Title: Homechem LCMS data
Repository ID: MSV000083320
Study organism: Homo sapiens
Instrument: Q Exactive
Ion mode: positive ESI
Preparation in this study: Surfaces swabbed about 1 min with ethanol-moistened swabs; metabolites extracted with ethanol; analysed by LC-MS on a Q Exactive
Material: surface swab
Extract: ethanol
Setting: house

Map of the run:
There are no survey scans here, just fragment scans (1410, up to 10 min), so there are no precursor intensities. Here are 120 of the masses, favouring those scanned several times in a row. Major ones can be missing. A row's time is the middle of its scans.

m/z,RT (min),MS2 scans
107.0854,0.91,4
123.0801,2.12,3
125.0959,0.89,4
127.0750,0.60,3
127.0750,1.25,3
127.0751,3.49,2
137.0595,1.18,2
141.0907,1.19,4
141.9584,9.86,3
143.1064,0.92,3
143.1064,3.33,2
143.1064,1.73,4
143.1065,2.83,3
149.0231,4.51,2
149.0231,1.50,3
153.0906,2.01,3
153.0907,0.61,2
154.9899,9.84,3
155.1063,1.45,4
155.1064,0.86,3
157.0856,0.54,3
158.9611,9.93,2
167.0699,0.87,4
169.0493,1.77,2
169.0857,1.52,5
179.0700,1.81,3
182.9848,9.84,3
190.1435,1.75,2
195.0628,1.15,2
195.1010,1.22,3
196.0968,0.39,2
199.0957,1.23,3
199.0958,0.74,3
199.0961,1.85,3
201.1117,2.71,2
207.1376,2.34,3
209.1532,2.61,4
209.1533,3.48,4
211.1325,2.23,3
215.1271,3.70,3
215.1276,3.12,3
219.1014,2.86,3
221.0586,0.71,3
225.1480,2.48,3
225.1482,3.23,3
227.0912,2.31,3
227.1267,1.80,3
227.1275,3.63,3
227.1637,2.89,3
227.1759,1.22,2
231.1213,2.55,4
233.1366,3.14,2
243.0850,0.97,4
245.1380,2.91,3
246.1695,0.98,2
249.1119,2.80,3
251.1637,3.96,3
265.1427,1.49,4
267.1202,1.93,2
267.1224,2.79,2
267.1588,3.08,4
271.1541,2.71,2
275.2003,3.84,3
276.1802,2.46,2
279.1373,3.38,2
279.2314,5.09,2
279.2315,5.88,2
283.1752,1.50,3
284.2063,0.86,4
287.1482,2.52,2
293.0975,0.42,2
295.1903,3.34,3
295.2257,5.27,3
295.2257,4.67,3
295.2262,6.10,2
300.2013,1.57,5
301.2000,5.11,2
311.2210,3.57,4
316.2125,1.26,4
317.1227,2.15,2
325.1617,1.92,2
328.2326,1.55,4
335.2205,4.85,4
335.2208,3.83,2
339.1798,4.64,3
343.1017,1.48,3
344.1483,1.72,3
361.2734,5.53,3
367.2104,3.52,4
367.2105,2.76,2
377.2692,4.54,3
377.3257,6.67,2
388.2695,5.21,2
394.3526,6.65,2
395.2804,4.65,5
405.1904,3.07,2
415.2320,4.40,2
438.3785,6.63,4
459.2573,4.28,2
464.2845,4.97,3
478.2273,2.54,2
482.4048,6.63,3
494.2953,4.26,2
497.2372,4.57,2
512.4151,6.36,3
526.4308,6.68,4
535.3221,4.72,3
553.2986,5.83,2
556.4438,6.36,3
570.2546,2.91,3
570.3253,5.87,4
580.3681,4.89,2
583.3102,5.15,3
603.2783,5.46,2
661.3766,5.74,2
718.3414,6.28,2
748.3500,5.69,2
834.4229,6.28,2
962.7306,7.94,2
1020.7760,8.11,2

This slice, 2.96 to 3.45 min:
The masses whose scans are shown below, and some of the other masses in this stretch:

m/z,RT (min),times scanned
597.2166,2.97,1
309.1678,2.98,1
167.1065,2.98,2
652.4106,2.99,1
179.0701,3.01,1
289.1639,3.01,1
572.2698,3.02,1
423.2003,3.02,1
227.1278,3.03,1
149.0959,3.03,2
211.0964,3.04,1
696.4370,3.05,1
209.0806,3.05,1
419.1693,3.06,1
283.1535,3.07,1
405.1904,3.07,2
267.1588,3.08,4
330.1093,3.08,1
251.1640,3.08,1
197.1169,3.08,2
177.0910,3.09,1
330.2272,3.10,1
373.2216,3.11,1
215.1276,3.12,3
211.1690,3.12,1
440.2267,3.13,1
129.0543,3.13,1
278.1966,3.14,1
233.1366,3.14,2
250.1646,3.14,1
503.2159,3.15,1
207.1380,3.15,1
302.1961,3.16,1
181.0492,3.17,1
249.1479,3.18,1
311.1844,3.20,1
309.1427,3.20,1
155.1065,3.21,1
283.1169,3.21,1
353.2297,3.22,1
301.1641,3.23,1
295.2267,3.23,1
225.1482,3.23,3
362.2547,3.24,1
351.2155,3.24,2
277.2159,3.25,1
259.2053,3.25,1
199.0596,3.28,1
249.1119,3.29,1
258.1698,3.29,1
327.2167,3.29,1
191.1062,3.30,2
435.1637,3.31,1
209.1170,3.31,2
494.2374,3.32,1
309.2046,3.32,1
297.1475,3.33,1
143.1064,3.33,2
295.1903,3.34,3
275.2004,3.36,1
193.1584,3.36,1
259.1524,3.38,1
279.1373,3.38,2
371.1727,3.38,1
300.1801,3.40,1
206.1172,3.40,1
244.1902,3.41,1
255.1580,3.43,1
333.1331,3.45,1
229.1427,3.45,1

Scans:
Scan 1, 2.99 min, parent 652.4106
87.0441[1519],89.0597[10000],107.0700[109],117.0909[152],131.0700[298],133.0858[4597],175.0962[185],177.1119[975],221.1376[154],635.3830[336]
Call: C28H58O15, [M+NH4]+: HO-PEG14-OH or an isomer (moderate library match). OCCOCCOCCOCCOCCOCCOCCOCCOCCOCCOCCOCCOCCOCCO.
Assigned peaks:
- 221.1376: C10H21O5+
- 177.1119: C8H17O4+
- 175.0962: C8H15O4+
- 133.0858: C6H13O3+
- 131.0700: C6H11O3+
- 117.0909: C6H13O2+
- 89.0597: C4H9O2+
- 87.0441: C4H7O2+

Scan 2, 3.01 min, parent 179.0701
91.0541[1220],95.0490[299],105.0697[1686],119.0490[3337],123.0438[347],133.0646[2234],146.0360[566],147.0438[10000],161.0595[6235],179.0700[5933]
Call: [M+H]+, C10H10O3, COc1cc(C=CC=O)ccc1O, Coniferyl aldehyde [level 2]. Class: Benzenoids / Phenols.
Assigned peaks:
- 179.0700: precursor
- 161.0595: C10H9O2+ (loss of H2O)
- 147.0438: C9H7O2+ coumaroyl acylium
- 133.0646: C9H9O+ (loss of CH2O2)
- 123.0438: C7H7O2+ (piece *c1ccc(O)c(OC)c1)
- 119.0490: C8H7O+ (loss of C2H4O2)
- 105.0697: C8H9+ (loss of C2H2O3)
- 95.0490: C6H7O+ (loss of C4H4O2)
- 91.0541: C7H7+ benzyl/tropylium

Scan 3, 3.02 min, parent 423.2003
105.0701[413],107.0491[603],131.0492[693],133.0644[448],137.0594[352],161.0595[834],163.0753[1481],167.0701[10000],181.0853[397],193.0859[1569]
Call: [M+H]+ of C22H30O8; best candidate, uncertain: 5,5'-Dimethoxysecoisolariciresinol, COc1cc(CC(CO)C(CO)Cc2cc(OC)c(O)c(OC)c2)cc(OC)c1O. Confidence 0.56.
Assigned peaks:
- 193.0859: C11H13O3+
- 167.0701: C9H11O3+
- 163.0753: C10H11O2+
- 161.0595: C10H9O2+
- 133.0644: C9H9O+
- 131.0492: C9H7O+
- 107.0491: C7H7O+
- 105.0701: C8H9+
Candidates for C22H30O8 [M+H]+, with the chance of each:
- 5,5'-Dimethoxysecoisolariciresinol, COc1cc(CC(CO)C(CO)Cc2cc(OC)c(O)c(OC)c2)cc(OC)c1O 56%
- COc1cc(CC(O)C(O)CC(O)CCc2cc(OC)c(O)c(OC)c2)ccc1O 4%
- other 40%

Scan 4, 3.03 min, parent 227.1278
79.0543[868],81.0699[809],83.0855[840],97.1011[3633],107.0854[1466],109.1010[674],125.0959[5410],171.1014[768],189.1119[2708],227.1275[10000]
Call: The ion is C12H19O4+. Possibly formed in the source. Confidence 1.00.
Assigned peaks:
- 227.1275: precursor
- 189.1119: C9H17O4+ (loss of C3H2)
- 171.1014: C9H15O3+ (loss of C3H4O)
- 125.0959: C8H13O+
- 109.1010: C8H13+
- 107.0854: C8H11+
- 97.1011: C7H13+
- 83.0855: C6H11+
- 81.0699: C6H9+
- 79.0543: C6H7+

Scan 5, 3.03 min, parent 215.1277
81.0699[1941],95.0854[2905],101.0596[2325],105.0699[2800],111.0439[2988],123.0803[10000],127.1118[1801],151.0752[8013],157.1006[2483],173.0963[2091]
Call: The ion is C11H19O4+. Confidence 1.00.
Assigned peaks:
- 151.0752: C9H11O2+
- 127.1118: C8H15O+ (loss of C3H4O3)
- 123.0803: C8H11O+ (loss of C3H8O3)
- 111.0439: C6H7O2+
- 105.0699: C8H9+
- 101.0596: C5H9O2+
- 95.0854: C7H11+
- 81.0699: C6H9+

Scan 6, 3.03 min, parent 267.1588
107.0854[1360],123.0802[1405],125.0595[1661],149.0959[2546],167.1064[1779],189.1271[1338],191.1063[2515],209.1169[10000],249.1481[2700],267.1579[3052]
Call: The ion is C15H23O4+. Confidence 1.00.
Assigned peaks:
- 267.1579: precursor
- 249.1481: C15H21O3+ (loss of H2O)
- 209.1169: C12H17O3+ (loss of C3H6O)
- 191.1063: C12H15O2+ (loss of C3H8O2)
- 189.1271: C13H17O+ (loss of C2H6O3)
- 167.1064: C10H15O2+
- 149.0959: C10H13O+
- 125.0595: C7H9O2+
- 123.0802: C8H11O+
- 107.0854: C8H11+

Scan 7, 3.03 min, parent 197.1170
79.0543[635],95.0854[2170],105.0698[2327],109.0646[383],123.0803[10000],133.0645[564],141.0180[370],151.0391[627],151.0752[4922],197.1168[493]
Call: The ion is C11H17O3+. Confidence 1.00.
Assigned peaks:
- 197.1168: precursor
- 151.0752: C9H11O2+ (loss of C2H6O)
- 133.0645: C9H9O+
- 123.0803: C8H11O+ (loss of C3H6O2)
- 105.0698: C8H9+ (loss of C3H8O3)
- 95.0854: C7H11+
- 79.0543: C6H7+

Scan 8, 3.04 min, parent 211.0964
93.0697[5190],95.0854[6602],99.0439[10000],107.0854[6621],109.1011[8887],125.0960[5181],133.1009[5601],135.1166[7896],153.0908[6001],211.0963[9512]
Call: The ion is C11H15O4+. Confidence 1.00.
Assigned peaks:
- 211.0963: precursor
- 153.0908: C9H13O2+ (loss of C2H2O2)
- 133.1009: C10H13+ (loss of CH2O4)
- 125.0960: C8H13O+ (loss of C3H2O3)
- 109.1011: C8H13+
- 107.0854: C8H11+
- 99.0439: C5H7O2+
- 95.0854: C7H11+
- 93.0697: C7H9+

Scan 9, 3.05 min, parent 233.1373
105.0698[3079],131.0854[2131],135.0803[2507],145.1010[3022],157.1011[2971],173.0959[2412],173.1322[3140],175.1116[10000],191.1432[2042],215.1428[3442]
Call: The ion is C11H21O5+. Another ion of the same compound would help confirm this.

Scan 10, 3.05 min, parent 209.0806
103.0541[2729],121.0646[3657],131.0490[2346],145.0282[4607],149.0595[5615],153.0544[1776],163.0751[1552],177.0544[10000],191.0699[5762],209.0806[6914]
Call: [M+H]+ of C11H12O4; best candidate, uncertain: Sinapaldehyde, COc1cc(C=CC=O)cc(OC)c1O. Confidence 0.64.
Assigned peaks:
- 209.0806: precursor
- 191.0699: C11H11O3+ (loss of H2O)
- 177.0544: C10H9O3+ (loss of CH4O)
- 163.0751: C10H11O2+ (loss of CH2O2)
- 153.0544: C8H9O3+ (loss of C3H4O)
- 149.0595: C9H9O2+ (loss of C2H4O2)
- 145.0282: C9H5O2+
- 131.0490: C9H7O+ (loss of C2H6O3)
- 121.0646: C8H9O+ (loss of C3H4O3)
- 103.0541: C8H7+
Candidates for C11H12O4 [M+H]+, with the chance of each:
- Sinapaldehyde, COc1cc(C=CC=O)cc(OC)c1O 64%
- 6,8-dimethoxy-2H-chromen-7-ol, COc1cc2c(c(OC)c1O)OCC=C2 5%
- C=CCC1=CC(=O)C(OC)=C(OC)C1=O (in silico) 3%
- other 28%

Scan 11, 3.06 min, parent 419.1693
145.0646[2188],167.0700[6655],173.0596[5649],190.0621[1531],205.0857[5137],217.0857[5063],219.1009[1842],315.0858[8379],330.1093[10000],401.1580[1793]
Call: C22H26O8, [M+H]+: syringaresinol or an isomer (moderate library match). COc1cc(C2OCC3C(c4cc(OC)c(O)c(OC)c4)OCC23)cc(OC)c1O.
Assigned peaks:
- 330.1093: C18H18O6+•
- 315.0858: C17H15O6+
- 217.0857: C13H13O3+
- 205.0857: C12H13O3+
- 190.0621: C11H10O3+•
- 173.0596: C11H9O2+
- 167.0700: C9H11O3+
- 145.0646: C10H9O+

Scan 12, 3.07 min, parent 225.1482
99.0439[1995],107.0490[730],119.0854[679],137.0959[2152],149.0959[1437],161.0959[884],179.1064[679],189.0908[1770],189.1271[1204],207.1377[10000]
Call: C13H21O3+; most likely C13H20O3 as [M+H]+. No structure assigned. Confidence 0.93.
Assigned peaks:
- 207.1377: C13H19O2+ (loss of H2O)
- 189.1271: C13H17O+ (loss of 2 H2O)
- 179.1064: C11H15O2+ (loss of C2H6O)
- 161.0959: C11H13O+
- 149.0959: C10H13O+ (loss of C3H8O2)
- 137.0959: C9H13O+ (loss of C4H8O2)
- 119.0854: C9H11+
- 107.0490: C7H7O+
- 99.0439: C5H7O2+

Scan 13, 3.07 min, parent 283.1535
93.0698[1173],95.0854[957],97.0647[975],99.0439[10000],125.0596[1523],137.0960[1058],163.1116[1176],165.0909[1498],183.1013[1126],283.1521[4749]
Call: The ion is C15H23O5+. Confidence 0.99.
Assigned peaks:
- 283.1521: precursor
- 183.1013: C10H15O3+
- 165.0909: C10H13O2+
- 163.1116: C11H15O+
- 137.0960: C9H13O+
- 125.0596: C7H9O2+
- 99.0439: C5H7O2+
- 97.0647: C6H9O+
- 95.0854: C7H11+
- 93.0698: C7H9+

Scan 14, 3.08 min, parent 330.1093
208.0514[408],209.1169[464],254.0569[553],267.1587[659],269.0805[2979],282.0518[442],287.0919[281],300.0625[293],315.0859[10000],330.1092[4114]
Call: Reads as metal adduct ion. Confidence 0.59.

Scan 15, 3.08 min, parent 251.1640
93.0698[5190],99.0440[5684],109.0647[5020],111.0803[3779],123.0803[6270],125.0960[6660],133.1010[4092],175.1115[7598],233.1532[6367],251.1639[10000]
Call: C15H23O3+; most likely C15H22O3 as [M+H]+. No structure assigned. Confidence 0.80.
Assigned peaks:
- 251.1639: precursor
- 233.1532: C15H21O2+ (loss of H2O)
- 175.1115: C12H15O+ (loss of C3H8O2)
- 133.1010: C10H13+
- 125.0960: C8H13O+
- 123.0803: C8H11O+
- 111.0803: C7H11O+
- 109.0647: C7H9O+
- 99.0440: C5H7O2+
- 93.0698: C7H9+

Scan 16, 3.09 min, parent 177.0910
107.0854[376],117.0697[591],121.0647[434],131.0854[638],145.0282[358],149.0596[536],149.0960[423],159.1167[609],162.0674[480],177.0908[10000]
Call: The ion is C11H13O2+. Confidence 0.99.
Assigned peaks:
- 177.0908: precursor
- 162.0674: C10H10O2+•
- 149.0960: C10H13O+ (loss of CO)
- 149.0596: C9H9O2+ (loss of C2H4)
- 131.0854: C10H11+ (loss of CH2O2)
- 121.0647: C8H9O+ (loss of C3H4O)
- 117.0697: C9H9+ (loss of C2H4O2)
- 107.0854: C8H11+ (loss of C3H2O2)

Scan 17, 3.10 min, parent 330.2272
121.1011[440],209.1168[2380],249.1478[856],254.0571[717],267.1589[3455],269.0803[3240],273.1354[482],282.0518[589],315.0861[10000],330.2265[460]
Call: The ion is C17H32NO5+. This scan alone may not settle the call. Much of the strong signal is not assigned to this ion.

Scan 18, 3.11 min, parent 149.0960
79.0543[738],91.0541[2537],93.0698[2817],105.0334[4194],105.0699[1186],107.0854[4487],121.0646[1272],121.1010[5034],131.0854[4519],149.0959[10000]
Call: The ion is C10H13O+. Confidence 1.00.
Assigned peaks:
- 149.0959: precursor
- 131.0854: C10H11+ (loss of H2O)
- 121.1010: C9H13+ (loss of CO)
- 121.0646: C8H9O+ (loss of C2H4)
- 107.0854: C8H11+ (loss of C2H2O)
- 105.0699: C8H9+ (loss of C2H4O)
- 105.0334: C7H5O+ (loss of C3H8)
- 93.0698: C7H9+ (loss of C3H4O)
- 91.0541: C7H7+ (loss of C3H6O)
- 79.0543: C6H7+ (loss of C4H6O)

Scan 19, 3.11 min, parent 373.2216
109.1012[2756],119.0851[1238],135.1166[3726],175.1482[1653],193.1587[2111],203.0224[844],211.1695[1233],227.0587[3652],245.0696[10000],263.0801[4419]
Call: C19H33O7+; most likely C19H32O7 as [M+H]+. No structure assigned. Much of the strong signal is not assigned to this ion.

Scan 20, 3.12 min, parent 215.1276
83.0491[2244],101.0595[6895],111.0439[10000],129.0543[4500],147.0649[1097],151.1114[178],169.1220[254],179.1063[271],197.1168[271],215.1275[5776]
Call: C11H19O4+; most likely C11H18O4 as [M+H]+. No structure assigned. Confidence 0.88.
Assigned peaks:
- 215.1275: precursor
- 147.0649: C6H11O4+ (loss of C5H8)
- 129.0543: C6H9O3+ (loss of C5H10O)
- 111.0439: C6H7O2+
- 101.0595: C5H9O2+
- 83.0491: C5H7O+
Candidates for C11H18O4 [M+H]+, with the chance of each:
- 3,3-dimethyl-1,5-dioxacycloundecane-6,11-dione, CC1(C)COC(=O)CCCCC(=O)OC1 9%
- 1,7-dioxacyclotridecane-8,13-dione, O=C1CCCCC(=O)OCCCCCO1 9%
- other 82%

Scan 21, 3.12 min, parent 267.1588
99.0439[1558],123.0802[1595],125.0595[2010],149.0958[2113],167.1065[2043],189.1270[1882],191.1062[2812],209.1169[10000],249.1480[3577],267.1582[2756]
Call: The ion is C15H23O4+. Confidence 1.00.
Assigned peaks:
- 267.1582: precursor
- 249.1480: C15H21O3+ (loss of H2O)
- 209.1169: C12H17O3+ (loss of C3H6O)
- 191.1062: C12H15O2+ (loss of C3H8O2)
- 189.1270: C13H17O+ (loss of C2H6O3)
- 167.1065: C10H15O2+
- 149.0958: C10H13O+
- 125.0595: C7H9O2+
- 123.0802: C8H11O+
- 99.0439: C5H7O2+

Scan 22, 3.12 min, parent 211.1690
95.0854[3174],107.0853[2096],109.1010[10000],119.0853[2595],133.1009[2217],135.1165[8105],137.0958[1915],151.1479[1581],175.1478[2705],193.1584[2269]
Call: The ion is C13H23O2+. Confidence 1.00.
Assigned peaks:
- 193.1584: C13H21O+ (loss of H2O)
- 175.1478: C13H19+ (loss of 2 H2O)
- 151.1479: C11H19+ (loss of C2H4O2)
- 137.0958: C9H13O+ (loss of C4H10O)
- 135.1165: C10H15+ (loss of C3H8O2)
- 133.1009: C10H13+
- 109.1010: C8H13+
- 107.0853: C8H11+
- 95.0854: C7H11+

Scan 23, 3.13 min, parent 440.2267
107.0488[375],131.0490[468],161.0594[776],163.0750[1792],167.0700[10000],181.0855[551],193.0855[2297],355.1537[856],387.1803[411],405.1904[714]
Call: [M+NH4]+ of C22H30O8; best candidate, uncertain: 5,5'-Dimethoxysecoisolariciresinol, COc1cc(CC(CO)C(CO)Cc2cc(OC)c(O)c(OC)c2)cc(OC)c1O. Confidence 0.54. Class: Dibenzylbutane lignans.
Assigned peaks:
- 405.1904: C22H29O7+ (loss of H2O + NH3)
- 387.1803: C22H27O6+ (loss of 2 H2O + NH3)
- 355.1537: C21H23O5+
- 193.0855: C11H13O3+
- 181.0855: C10H13O3+
- 167.0700: C9H11O3+
- 163.0750: C10H11O2+
- 161.0594: C10H9O2+
- 131.0490: C9H7O+
Candidates for C22H30O8 [M+NH4]+, with the chance of each:
- 5,5'-Dimethoxysecoisolariciresinol, COc1cc(CC(CO)C(CO)Cc2cc(OC)c(O)c(OC)c2)cc(OC)c1O 54%
- other 46%

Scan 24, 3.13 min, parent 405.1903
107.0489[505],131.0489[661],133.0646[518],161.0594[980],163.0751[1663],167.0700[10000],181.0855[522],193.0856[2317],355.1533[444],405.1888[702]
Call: Appears at about the same time as scan 3, and the two masses fit one molecule, C22H30O8, as [M+H]+ there and [M+H-H2O]+ here. That would make the ion C22H29O7+.
Assigned peaks:
- 405.1888: precursor
- 355.1533: C21H23O5+
- 193.0856: C11H13O3+
- 181.0855: C10H13O3+
- 167.0700: C9H11O3+
- 163.0751: C10H11O2+
- 161.0594: C10H9O2+
- 133.0646: C9H9O+
- 131.0489: C9H7O+
- 107.0489: C7H7O+

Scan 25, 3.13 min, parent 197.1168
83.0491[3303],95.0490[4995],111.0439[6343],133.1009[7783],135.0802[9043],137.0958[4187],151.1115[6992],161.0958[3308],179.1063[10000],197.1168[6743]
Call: Comes out with scan 20, and together they fit one molecule, C11H18O4, as [M+H]+ there and [M+H-H2O]+ here. So this ion is probably C11H17O3+.
Assigned peaks:
- 197.1168: precursor
- 179.1063: C11H15O2+ (loss of H2O)
- 161.0958: C11H13O+ (loss of 2 H2O)
- 151.1115: C10H15O+ (loss of CH2O2)
- 137.0958: C9H13O+ (loss of C2H4O2)
- 135.0802: C9H11O+ (loss of C2H6O2)
- 133.1009: C10H13+ (loss of CH2O2 + H2O)
- 111.0439: C6H7O2+ (loss of C5H10O)
- 95.0490: C6H7O+
- 83.0491: C5H7O+

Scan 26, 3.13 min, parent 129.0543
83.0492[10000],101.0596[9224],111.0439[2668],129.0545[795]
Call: C6H9O3+; most likely C6H8O3 as [M+H]+. No structure assigned. Confidence 0.89.
Assigned peaks:
- 129.0545: precursor
- 111.0439: C6H7O2+ (loss of H2O)
- 101.0596: C5H9O2+ (loss of CO)
- 83.0492: C5H7O+ (loss of CH2O2)

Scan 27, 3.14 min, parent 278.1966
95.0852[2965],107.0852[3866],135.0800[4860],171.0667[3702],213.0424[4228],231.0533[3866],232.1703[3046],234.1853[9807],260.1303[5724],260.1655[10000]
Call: No formula scored well. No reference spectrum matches.

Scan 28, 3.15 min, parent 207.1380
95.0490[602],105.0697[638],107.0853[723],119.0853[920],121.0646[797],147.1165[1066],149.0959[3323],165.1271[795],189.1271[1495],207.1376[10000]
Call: Comes out with scan 12, and together they fit one molecule, C13H20O3, as [M+H]+ there and [M+H-H2O]+ here. So this ion is probably C13H19O2+.
Assigned peaks:
- 207.1376: precursor
- 189.1271: C13H17O+ (loss of H2O)
- 165.1271: C11H17O+ (loss of C2H2O)
- 149.0959: C10H13O+ (loss of C3H6O)
- 147.1165: C11H15+ (loss of C2H4O2)
- 121.0646: C8H9O+ (loss of C5H10O)
- 119.0853: C9H11+ (loss of C4H8O2)
- 107.0853: C8H11+
- 105.0697: C8H9+
- 95.0490: C6H7O+

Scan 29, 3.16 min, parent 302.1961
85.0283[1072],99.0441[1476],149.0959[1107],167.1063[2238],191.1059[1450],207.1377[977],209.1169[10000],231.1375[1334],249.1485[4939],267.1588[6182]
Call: The ion is C15H28NO5+. Confidence 1.00.
Assigned peaks:
- 267.1588: C15H23O4+ (loss of H2O + NH3)
- 249.1485: C15H21O3+ (loss of 2 H2O + NH3)
- 231.1375: C15H19O2+
- 209.1169: C12H17O3+
- 207.1377: C13H19O2+
- 191.1059: C12H15O2+
- 167.1063: C10H15O2+
- 149.0959: C10H13O+
- 99.0441: C5H7O2+
- 85.0283: C4H5O2+

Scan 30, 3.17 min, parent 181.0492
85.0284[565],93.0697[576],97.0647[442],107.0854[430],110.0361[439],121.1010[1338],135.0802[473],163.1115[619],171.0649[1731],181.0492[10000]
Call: The ion is C9H9O4+.

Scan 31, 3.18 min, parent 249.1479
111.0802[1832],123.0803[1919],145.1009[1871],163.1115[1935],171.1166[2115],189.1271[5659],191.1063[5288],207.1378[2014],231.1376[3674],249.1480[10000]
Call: The ion is C15H21O3+. Confidence 1.00.
Assigned peaks:
- 249.1480: precursor
- 231.1376: C15H19O2+ (loss of H2O)
- 207.1378: C13H19O2+ (loss of C2H2O)
- 191.1063: C12H15O2+ (loss of C3H6O)
- 189.1271: C13H17O+ (loss of C2H4O2)
- 171.1166: C13H15+ (loss of C2H6O3)
- 163.1115: C11H15O+ (loss of C4H6O2)
- 145.1009: C11H13+
- 123.0803: C8H11O+
- 111.0802: C7H11O+

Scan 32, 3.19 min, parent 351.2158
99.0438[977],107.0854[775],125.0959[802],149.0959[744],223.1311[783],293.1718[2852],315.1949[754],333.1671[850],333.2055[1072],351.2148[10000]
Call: The ion is C20H31O5+. This scan alone may not settle the call. Confidence 0.98.
Assigned peaks:
- 351.2148: precursor
- 333.2055: C20H29O4+ (loss of H2O)
- 315.1949: C20H27O3+ (loss of 2 H2O)
- 149.0959: C10H13O+
- 125.0959: C8H13O+
- 107.0854: C8H11+
- 99.0438: C5H7O2+

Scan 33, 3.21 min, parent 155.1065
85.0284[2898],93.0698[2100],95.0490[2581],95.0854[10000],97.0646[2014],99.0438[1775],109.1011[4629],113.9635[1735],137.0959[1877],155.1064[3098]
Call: The ion is C9H15O2+. Confidence 1.00.
Assigned peaks:
- 155.1064: precursor
- 137.0959: C9H13O+ (loss of H2O)
- 109.1011: C8H13+ (loss of CH2O2)
- 99.0438: C5H7O2+ (loss of C4H8)
- 97.0646: C6H9O+ (loss of C3H6O)
- 95.0854: C7H11+ (loss of C2H4O2)
- 95.0490: C6H7O+ (loss of C3H8O)
- 93.0698: C7H9+ (loss of C2H6O2)
- 85.0284: C4H5O2+ (loss of C5H10)

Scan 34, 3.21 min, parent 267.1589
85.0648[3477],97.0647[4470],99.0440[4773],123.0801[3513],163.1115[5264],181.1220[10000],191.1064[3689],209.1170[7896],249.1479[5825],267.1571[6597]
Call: The ion is C15H23O4+. Confidence 1.00.
Assigned peaks:
- 267.1571: precursor
- 249.1479: C15H21O3+ (loss of H2O)
- 209.1170: C12H17O3+ (loss of C3H6O)
- 191.1064: C12H15O2+ (loss of C3H8O2)
- 181.1220: C11H17O2+ (loss of C4H6O2)
- 163.1115: C11H15O+
- 123.0801: C8H11O+
- 99.0440: C5H7O2+
- 97.0647: C6H9O+
- 85.0648: C5H9O+

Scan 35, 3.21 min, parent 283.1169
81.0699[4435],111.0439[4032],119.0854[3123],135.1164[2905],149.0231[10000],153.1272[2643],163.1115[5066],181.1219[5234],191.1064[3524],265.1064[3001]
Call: C14H19O6+; most likely C14H18O6 as [M+H]+. No structure assigned. Confidence 0.82.
Assigned peaks:
- 265.1064: C14H17O5+ (loss of H2O)
- 191.1064: C12H15O2+ (loss of C2H4O4)
- 181.1219: C11H17O2+
- 163.1115: C11H15O+
- 153.1272: C10H17O+
- 149.0231: C8H5O3+
- 135.1164: C10H15+
- 119.0854: C9H11+
- 111.0439: C6H7O2+
- 81.0699: C6H9+

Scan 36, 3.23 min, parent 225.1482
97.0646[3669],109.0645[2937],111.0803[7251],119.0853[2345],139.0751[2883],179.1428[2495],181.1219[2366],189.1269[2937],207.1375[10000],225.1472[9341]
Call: C13H21O3+; most likely C13H20O3 as [M+H]+. No structure assigned. Confidence 0.84.
Assigned peaks:
- 225.1472: precursor
- 207.1375: C13H19O2+ (loss of H2O)
- 189.1269: C13H17O+ (loss of 2 H2O)
- 181.1219: C11H17O2+ (loss of C2H4O)
- 179.1428: C12H19O+ (loss of CH2O2)
- 139.0751: C8H11O2+ (loss of C5H10O)
- 119.0853: C9H11+
- 111.0803: C7H11O+
- 109.0645: C7H9O+
- 97.0646: C6H9O+
Candidates for C13H20O3 [M+H]+, with the chance of each:
- 8-methyl-2,7,12-trioxatricyclo[9.4.0.03,8]pentadec-9-ene, CC12C=CC3OCCCC3OC1CCCO2 6%
- 2,7,11-trioxatricyclo[8.6.0.03,8]hexadec-14-ene, C1=CCC2OC3CCCOC3CC2OCC1 4%
- other 90%

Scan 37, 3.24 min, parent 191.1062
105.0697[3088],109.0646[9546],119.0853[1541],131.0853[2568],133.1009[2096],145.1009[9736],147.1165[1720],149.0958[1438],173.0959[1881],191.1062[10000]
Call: The ion is C12H15O2+. Confidence 1.00.
Assigned peaks:
- 191.1062: precursor
- 173.0959: C12H13O+ (loss of H2O)
- 149.0958: C10H13O+ (loss of C2H2O)
- 147.1165: C11H15+ (loss of CO2)
- 145.1009: C11H13+ (loss of CH2O2)
- 133.1009: C10H13+ (loss of C2H2O2)
- 131.0853: C10H11+ (loss of C2H4O2)
- 119.0853: C9H11+ (loss of C3H4O2)
- 109.0646: C7H9O+ (loss of C5H6O)
- 105.0697: C8H9+ (loss of C4H6O2)

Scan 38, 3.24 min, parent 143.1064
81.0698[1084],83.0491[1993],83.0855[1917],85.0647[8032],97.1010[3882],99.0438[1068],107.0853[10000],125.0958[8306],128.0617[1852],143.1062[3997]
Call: C8H15O2+; most likely C8H14O2 as [M+H]+. No structure assigned. Confidence 0.80.
Assigned peaks:
- 143.1062: precursor
- 125.0958: C8H13O+ (loss of H2O)
- 107.0853: C8H11+ (loss of 2 H2O)
- 99.0438: C5H7O2+ (loss of C3H8)
- 97.1010: C7H13+ (loss of CH2O2)
- 85.0647: C5H9O+ (loss of C3H6O)
- 83.0855: C6H11+ (loss of C2H4O2)
- 83.0491: C5H7O+ (loss of C3H8O)
- 81.0698: C6H9+ (loss of C2H6O2)

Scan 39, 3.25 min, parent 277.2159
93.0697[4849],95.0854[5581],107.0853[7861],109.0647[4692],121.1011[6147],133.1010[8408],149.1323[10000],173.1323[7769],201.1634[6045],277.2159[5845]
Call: The ion is C18H29O2+. Confidence 1.00.
Assigned peaks:
- 277.2159: precursor
- 201.1634: C15H21+ (loss of C3H8O2)
- 173.1323: C13H17+
- 149.1323: C11H17+
- 133.1010: C10H13+
- 121.1011: C9H13+
- 109.0647: C7H9O+
- 107.0853: C8H11+
- 95.0854: C7H11+
- 93.0697: C7H9+

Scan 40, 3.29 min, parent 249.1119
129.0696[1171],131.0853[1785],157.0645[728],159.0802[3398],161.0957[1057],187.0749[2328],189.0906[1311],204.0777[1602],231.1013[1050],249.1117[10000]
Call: The ion is C14H17O4+. Confidence 1.00.
Assigned peaks:
- 249.1117: precursor
- 231.1013: C14H15O3+ (loss of H2O)
- 204.0777: C12H12O3+•
- 189.0906: C12H13O2+ (loss of C2H4O2)
- 187.0749: C12H11O2+ (loss of C2H6O2)
- 161.0957: C11H13O+ (loss of C3H4O3)
- 159.0802: C11H11O+ (loss of C3H6O3)
- 157.0645: C11H9O+ (loss of C3H8O3)
- 131.0853: C10H11+
- 129.0696: C10H9+

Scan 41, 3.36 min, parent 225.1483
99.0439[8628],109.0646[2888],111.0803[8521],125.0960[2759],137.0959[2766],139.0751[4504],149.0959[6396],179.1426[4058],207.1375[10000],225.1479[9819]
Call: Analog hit: 2-(6-hydroxy-6-methyloctyl)-2H-furan-5-one | CCC(C)(O)CCCCCC1C=CC(=O)O1 | [M+H-H2O]+ | delta +15.9949 | +O. Ion formula C13H21O3+. The link is tentative.
Assigned peaks:
- 225.1479: precursor
- 207.1375: C13H19O2+ (loss of H2O)
- 179.1426: C12H19O+ (loss of CH2O2)
- 149.0959: C10H13O+ (loss of C3H8O2)
- 139.0751: C8H11O2+ (loss of C5H10O)
- 137.0959: C9H13O+ (loss of C4H8O2)
- 125.0960: C8H13O+
- 111.0803: C7H11O+
- 109.0646: C7H9O+
- 99.0439: C5H7O2+

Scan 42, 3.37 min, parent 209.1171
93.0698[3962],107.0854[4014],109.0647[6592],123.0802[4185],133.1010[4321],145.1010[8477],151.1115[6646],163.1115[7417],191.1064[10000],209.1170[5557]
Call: The ion is C12H17O3+. Confidence 1.00.
Assigned peaks:
- 209.1170: precursor
- 191.1064: C12H15O2+ (loss of H2O)
- 163.1115: C11H15O+ (loss of CH2O2)
- 151.1115: C10H15O+ (loss of C2H2O2)
- 145.1010: C11H13+ (loss of CH2O2 + H2O)
- 133.1010: C10H13+ (loss of C2H4O3)
- 123.0802: C8H11O+ (loss of C4H6O2)
- 109.0647: C7H9O+
- 107.0854: C8H11+
- 93.0698: C7H9+

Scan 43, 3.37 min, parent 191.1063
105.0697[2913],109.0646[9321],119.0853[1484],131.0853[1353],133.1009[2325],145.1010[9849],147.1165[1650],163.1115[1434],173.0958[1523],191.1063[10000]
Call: The ion is C12H15O2+. Confidence 1.00.
Assigned peaks:
- 191.1063: precursor
- 173.0958: C12H13O+ (loss of H2O)
- 163.1115: C11H15O+ (loss of CO)
- 147.1165: C11H15+ (loss of CO2)
- 145.1010: C11H13+ (loss of CH2O2)
- 133.1009: C10H13+ (loss of C2H2O2)
- 131.0853: C10H11+ (loss of C2H4O2)
- 119.0853: C9H11+ (loss of C3H4O2)
- 109.0646: C7H9O+ (loss of C5H6O)
- 105.0697: C8H9+ (loss of C4H6O2)

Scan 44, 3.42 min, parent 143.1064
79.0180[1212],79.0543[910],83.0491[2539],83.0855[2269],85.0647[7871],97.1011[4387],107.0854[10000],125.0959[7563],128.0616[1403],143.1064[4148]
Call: The ion is C8H15O2+. Confidence 1.00.
Assigned peaks:
- 143.1064: precursor
- 125.0959: C8H13O+ (loss of H2O)
- 107.0854: C8H11+ (loss of 2 H2O)
- 97.1011: C7H13+ (loss of CH2O2)
- 85.0647: C5H9O+ (loss of C3H6O)
- 83.0855: C6H11+ (loss of C2H4O2)
- 83.0491: C5H7O+ (loss of C3H8O)
- 79.0543: C6H7+

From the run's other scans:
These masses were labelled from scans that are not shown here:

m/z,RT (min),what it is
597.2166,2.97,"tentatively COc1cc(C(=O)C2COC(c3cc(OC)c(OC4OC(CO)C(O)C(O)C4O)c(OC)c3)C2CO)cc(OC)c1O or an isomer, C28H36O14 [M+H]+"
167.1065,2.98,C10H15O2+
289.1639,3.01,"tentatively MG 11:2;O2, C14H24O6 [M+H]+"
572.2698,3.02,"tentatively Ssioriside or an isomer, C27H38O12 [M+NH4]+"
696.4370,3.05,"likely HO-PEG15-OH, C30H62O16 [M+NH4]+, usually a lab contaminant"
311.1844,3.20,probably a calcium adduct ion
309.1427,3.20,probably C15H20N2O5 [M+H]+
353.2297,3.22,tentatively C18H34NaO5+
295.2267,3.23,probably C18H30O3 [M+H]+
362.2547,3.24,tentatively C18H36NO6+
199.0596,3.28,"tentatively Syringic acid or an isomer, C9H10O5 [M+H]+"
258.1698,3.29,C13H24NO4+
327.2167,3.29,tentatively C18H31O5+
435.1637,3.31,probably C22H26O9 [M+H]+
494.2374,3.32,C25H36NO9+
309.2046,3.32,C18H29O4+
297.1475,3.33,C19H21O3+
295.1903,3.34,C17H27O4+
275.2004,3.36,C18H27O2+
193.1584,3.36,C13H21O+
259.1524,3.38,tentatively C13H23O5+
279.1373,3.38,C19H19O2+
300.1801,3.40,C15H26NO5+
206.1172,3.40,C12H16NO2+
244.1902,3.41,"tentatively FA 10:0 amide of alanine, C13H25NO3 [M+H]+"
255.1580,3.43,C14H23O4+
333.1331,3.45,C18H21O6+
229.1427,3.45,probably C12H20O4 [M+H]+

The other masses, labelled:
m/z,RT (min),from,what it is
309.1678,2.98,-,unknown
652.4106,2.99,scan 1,"tentatively HO-PEG14-OH or an isomer, C28H58O15 [M+NH4]+, usually a lab contaminant"
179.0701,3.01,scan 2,"putatively Coniferyl aldehyde, C10H10O3 [M+H]+"
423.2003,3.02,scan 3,"tentatively 5,5'-Dimethoxysecoisolariciresinol, C22H30O8 [M+H]+"
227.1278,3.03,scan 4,C12H19O4+
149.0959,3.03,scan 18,C10H13O+
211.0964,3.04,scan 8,C11H15O4+
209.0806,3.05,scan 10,"tentatively Sinapaldehyde, C11H12O4 [M+H]+"
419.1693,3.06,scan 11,"tentatively syringaresinol or an isomer, C22H26O8 [M+H]+"
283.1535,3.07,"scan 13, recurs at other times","C15H23O5+ (perhaps background, or a peak's tail)"
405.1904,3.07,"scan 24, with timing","probably [M+H-H2O]+ of the molecule that gives 423.2003 (tentatively 5,5'-Dimethoxysecoisolariciresinol)"
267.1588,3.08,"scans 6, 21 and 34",C15H23O4+
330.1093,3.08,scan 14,probably a metal adduct ion
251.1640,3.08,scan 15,probably C15H22O3 [M+H]+
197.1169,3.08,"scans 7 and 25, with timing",probably [M+H-H2O]+ of the molecule that gives 215.1276 (C11H18O4)
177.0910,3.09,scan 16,C11H13O2+
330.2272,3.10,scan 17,probably C17H32NO5+ (the spectrum may be mixed)
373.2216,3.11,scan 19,probably C19H32O7 [M+H]+ (the spectrum may be mixed)
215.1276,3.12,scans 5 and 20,probably C11H18O4 [M+H]+
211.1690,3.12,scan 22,C13H23O2+
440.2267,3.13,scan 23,"tentatively 5,5'-Dimethoxysecoisolariciresinol, C22H30O8 [M+NH4]+"
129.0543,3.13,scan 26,probably C6H8O3 [M+H]+
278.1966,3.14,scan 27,unknown
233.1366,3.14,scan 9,probably C11H21O5+
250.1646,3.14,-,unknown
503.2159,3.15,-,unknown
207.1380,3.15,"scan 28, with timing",probably [M+H-H2O]+ of the molecule that gives 225.1482 (C13H20O3)
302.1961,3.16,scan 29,C15H28NO5+
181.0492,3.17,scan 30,probably C9H9O4+
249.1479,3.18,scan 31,C15H21O3+
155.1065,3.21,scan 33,C9H15O2+
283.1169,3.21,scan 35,probably C14H18O6 [M+H]+
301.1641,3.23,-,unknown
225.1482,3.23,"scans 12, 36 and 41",probably C13H20O3 [M+H]+
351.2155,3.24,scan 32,probably C20H31O5+
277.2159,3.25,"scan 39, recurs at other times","C18H29O2+ (perhaps background, or a peak's tail)"
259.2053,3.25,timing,probably [M+H-2H2O]+ of the molecule that gives 295.2267 (C18H30O3)
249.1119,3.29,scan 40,C14H17O4+
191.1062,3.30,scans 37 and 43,C12H15O2+
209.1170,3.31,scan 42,C12H17O3+
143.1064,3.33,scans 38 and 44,probably C8H14O2 [M+H]+
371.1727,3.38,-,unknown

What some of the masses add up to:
- At 3.02 min, 2 masses probably come from one molecule, tentatively 5,5'-Dimethoxysecoisolariciresinol (C22H30O8): 423.2003 [M+H]+ and 405.1904 [M+H-H2O]+.
- At 3.12 min, 2 masses probably come from one molecule, C11H18O4: 215.1276 [M+H]+ and 197.1169 [M+H-H2O]+.
- At 3.23 min, 2 masses probably come from one molecule, C18H30O3: 295.2267 [M+H]+ and 259.2053 [M+H-2H2O]+.
- At 3.23 min, 2 masses probably come from one molecule, C13H20O3: 225.1482 [M+H]+ and 207.1380 [M+H-H2O]+.